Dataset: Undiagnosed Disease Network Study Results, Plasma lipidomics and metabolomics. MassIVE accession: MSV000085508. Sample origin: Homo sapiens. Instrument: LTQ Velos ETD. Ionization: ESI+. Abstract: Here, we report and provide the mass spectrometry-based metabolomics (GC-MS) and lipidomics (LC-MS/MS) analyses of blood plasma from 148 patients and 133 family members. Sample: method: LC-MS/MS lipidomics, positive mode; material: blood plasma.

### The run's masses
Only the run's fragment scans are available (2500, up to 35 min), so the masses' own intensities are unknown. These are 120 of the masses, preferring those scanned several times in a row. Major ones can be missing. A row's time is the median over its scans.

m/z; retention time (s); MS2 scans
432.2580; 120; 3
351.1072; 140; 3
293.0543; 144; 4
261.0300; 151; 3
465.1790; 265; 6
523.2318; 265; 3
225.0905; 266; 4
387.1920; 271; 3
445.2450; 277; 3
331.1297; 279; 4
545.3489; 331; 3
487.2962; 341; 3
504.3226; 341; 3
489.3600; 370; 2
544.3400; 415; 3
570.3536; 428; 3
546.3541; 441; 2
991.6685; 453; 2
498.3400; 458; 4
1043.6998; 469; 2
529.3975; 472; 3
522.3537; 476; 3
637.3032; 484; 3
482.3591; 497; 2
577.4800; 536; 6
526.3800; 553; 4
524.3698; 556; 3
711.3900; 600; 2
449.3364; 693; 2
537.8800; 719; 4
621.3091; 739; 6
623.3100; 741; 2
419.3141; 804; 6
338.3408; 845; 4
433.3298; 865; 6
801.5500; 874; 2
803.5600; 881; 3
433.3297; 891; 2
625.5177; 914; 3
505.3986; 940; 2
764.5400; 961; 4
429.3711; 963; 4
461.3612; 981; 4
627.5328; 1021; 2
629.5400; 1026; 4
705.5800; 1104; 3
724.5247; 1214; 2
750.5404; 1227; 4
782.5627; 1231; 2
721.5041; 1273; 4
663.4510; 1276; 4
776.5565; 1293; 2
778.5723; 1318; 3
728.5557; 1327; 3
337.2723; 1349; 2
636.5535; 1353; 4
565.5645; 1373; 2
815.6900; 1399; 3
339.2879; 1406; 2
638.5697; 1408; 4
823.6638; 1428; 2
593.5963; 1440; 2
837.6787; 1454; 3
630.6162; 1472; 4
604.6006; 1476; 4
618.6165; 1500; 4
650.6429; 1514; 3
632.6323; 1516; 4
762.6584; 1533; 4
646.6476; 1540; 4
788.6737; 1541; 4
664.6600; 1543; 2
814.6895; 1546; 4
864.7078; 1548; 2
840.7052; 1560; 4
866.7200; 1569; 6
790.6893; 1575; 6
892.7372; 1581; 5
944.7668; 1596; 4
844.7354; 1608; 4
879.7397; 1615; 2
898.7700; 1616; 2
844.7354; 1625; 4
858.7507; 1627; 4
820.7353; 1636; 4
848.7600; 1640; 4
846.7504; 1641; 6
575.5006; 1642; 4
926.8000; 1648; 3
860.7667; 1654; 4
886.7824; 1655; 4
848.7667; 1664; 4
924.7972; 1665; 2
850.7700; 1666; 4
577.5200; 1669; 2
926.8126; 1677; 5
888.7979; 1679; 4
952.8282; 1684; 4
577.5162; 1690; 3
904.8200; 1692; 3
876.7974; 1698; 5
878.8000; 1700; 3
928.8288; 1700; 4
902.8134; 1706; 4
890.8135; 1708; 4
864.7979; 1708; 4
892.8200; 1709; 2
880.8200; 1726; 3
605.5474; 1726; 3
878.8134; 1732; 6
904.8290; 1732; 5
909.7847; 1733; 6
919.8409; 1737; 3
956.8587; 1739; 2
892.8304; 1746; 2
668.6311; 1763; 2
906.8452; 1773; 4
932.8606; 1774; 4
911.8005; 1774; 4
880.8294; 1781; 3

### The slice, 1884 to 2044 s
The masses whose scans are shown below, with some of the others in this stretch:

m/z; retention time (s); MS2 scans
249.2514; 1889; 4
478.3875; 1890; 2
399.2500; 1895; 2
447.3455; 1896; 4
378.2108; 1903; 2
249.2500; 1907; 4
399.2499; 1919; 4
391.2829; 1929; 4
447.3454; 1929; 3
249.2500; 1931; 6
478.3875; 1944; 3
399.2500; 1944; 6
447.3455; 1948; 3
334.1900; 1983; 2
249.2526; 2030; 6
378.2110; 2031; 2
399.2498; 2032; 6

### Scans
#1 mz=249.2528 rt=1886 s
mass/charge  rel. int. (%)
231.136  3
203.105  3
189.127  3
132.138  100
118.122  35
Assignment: Small ions: 132.138 C7H18NO+, 118.122 C6H16NO+.

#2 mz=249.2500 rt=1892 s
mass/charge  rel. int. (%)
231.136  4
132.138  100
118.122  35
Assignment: Unknown.

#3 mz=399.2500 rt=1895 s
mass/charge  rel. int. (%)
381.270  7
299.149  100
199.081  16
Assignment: Composition C18H40O7P+; not identified further. A better scan would help confirm this. Much of the strong signal is not assigned to this ion.

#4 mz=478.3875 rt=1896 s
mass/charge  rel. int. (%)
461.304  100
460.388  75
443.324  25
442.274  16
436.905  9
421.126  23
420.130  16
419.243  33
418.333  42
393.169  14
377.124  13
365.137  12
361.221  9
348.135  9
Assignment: Ion formula probably C29H52NO4+. A better scan would help confirm this.

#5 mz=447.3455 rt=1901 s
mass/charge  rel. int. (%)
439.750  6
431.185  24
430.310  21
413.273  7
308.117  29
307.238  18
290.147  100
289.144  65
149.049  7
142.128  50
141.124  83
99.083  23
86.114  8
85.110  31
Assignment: Ion formula probably C28H47O4+. A better scan would help confirm this. Much of the strong signal is not assigned to this ion.

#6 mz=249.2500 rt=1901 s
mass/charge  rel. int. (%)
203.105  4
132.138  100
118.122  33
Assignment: No annotation.

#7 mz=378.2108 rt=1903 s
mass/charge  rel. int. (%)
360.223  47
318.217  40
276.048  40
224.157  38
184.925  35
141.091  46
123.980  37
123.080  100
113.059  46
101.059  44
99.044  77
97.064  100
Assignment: Fragment formulas: 123.080 C8H11O+, 97.064 C6H9O+. Ion formula probably C17H32NO8+. (p = 0.56).
Candidates for C17H28O8 [M+NH4]+, with the chance of each: CC(=O)OCC1OC(OCCCCC(=O)O)C(C)C(C)C1OC(C)=O 13%; CC(=O)OCC1OC(OCCCCC(=O)O)C(OC(C)=O)C(C)C1C 5%; COC1OC(COC(=O)CCCCC(=O)O)C(C)C(C)C1OC(C)=O 3%; something else 79%

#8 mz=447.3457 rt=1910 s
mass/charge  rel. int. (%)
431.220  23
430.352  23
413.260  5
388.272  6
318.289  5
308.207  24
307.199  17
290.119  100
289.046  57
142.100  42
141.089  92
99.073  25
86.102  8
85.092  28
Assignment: Ion formula probably C28H47O4+. A better scan would help confirm this. Much of the strong signal is not assigned to this ion.

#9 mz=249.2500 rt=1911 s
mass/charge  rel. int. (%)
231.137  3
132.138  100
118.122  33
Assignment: Not annotated.

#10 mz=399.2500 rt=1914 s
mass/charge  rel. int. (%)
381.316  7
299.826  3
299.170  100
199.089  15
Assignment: Composition C18H40O7P+; not identified further. A better scan would help confirm this. Much of the strong signal is not assigned to this ion.

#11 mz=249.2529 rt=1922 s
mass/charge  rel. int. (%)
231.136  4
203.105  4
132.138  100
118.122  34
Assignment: Small ions: 132.138 C7H18NO+, 118.122 C6H16NO+.

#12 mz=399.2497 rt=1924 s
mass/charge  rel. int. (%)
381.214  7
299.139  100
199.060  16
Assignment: Composition C18H40O7P+; not identified further. A better scan would help confirm this. Much of the strong signal is not assigned to this ion.

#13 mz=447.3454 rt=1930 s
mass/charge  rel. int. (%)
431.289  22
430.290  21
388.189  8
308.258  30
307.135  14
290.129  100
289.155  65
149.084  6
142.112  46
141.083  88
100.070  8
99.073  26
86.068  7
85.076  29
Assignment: Ion formula probably C28H47O4+. A better scan would help confirm this. Much of the strong signal is not assigned to this ion.

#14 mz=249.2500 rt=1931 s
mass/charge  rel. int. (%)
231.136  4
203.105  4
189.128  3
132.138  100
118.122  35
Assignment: Unknown.

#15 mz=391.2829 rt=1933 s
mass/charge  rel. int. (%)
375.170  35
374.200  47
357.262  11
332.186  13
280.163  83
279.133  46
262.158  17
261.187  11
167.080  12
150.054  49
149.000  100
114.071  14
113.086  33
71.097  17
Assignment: Composition C24H39O4+; not identified further. A better scan would help confirm this. Much of the strong signal is not assigned to this ion.

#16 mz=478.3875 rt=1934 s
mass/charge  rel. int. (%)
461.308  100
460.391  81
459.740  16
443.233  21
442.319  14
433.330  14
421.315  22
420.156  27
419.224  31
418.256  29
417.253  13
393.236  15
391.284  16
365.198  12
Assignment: Neutral losses: C2H7N to 433.330. Fragments: 433.330 C27H45O4+, 391.284 C24H39O4+. Ion formula probably C29H52NO4+.

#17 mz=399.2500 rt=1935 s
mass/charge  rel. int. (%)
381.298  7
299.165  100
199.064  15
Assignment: Composition C18H40O7P+; not identified further. A better scan would help confirm this. Much of the strong signal is not assigned to this ion.

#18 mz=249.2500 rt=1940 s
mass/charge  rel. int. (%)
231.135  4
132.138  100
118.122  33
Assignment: Not annotated.

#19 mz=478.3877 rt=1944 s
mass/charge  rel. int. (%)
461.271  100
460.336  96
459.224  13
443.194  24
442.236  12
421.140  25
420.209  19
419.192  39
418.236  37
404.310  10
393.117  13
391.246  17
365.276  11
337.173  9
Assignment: Ion formula probably C29H52NO4+. A better scan would help confirm this.

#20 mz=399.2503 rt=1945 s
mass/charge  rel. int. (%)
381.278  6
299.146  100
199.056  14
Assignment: Composition C18H40O7P+; not identified further. A better scan would help confirm this. Much of the strong signal is not assigned to this ion.

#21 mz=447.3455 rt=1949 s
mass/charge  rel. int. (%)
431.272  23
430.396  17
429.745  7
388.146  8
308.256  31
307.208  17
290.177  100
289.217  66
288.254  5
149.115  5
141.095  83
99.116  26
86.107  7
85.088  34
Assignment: Ion formula probably C28H47O4+. A better scan would help confirm this. Much of the strong signal is not assigned to this ion.

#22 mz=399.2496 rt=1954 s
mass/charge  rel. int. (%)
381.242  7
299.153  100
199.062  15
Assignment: Composition C18H40O7P+; not identified further. A better scan would help confirm this. Much of the strong signal is not assigned to this ion.

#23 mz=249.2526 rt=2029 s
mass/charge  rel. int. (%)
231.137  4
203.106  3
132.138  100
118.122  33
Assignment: Small ions: 132.138 C7H18NO+, 118.122 C6H16NO+.

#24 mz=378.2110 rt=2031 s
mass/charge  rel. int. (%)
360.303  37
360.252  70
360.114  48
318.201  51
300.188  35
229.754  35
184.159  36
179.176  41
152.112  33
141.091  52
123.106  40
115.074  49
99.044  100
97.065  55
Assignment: Ion formula probably C17H32NO8+. The call may need more than this one scan.

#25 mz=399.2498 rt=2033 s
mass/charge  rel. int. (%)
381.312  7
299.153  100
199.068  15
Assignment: Composition C18H40O7P+; not identified further. A better scan would help confirm this. Much of the strong signal is not assigned to this ion.

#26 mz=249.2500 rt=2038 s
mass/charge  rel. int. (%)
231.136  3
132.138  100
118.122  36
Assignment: Not annotated.

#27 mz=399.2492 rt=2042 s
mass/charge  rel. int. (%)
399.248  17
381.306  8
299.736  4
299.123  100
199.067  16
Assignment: Composition C18H40O7P+; not identified further. A better scan would help confirm this.

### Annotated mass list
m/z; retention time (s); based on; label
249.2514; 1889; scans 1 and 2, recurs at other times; unknown (perhaps background, or a peak's tail)
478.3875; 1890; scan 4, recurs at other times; tentatively C29H52NO4+ (perhaps background, or a peak's tail)
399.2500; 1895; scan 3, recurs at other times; probably C18H40O7P+ (the spectrum may be mixed) (perhaps background, or a peak's tail)
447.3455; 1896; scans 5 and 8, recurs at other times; tentatively C28H47O4+ (the spectrum may be mixed) (perhaps background, or a peak's tail)
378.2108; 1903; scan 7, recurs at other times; tentatively C17H32NO8+ (perhaps background, or a peak's tail)
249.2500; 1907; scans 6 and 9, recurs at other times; unknown (perhaps background, or a peak's tail)
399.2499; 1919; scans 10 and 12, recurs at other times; probably C18H40O7P+ (the spectrum may be mixed) (perhaps background, or a peak's tail)
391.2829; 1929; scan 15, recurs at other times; probably C24H39O4+ (the spectrum may be mixed) (perhaps background, or a peak's tail)
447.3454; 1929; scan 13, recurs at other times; tentatively C28H47O4+ (the spectrum may be mixed) (perhaps background, or a peak's tail)
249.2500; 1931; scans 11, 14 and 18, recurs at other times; unknown (perhaps background, or a peak's tail)
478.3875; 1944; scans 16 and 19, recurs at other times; tentatively C29H52NO4+ (perhaps background, or a peak's tail)
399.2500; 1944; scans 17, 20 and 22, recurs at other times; probably C18H40O7P+ (the spectrum may be mixed) (perhaps background, or a peak's tail)
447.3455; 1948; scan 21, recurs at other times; tentatively C28H47O4+ (the spectrum may be mixed) (perhaps background, or a peak's tail)
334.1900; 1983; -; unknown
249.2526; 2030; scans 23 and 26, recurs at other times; unknown (perhaps background, or a peak's tail)
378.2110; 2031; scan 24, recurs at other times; tentatively C17H32NO8+ (perhaps background, or a peak's tail)
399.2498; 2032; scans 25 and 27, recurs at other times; probably C18H40O7P+ (the spectrum may be mixed) (perhaps background, or a peak's tail)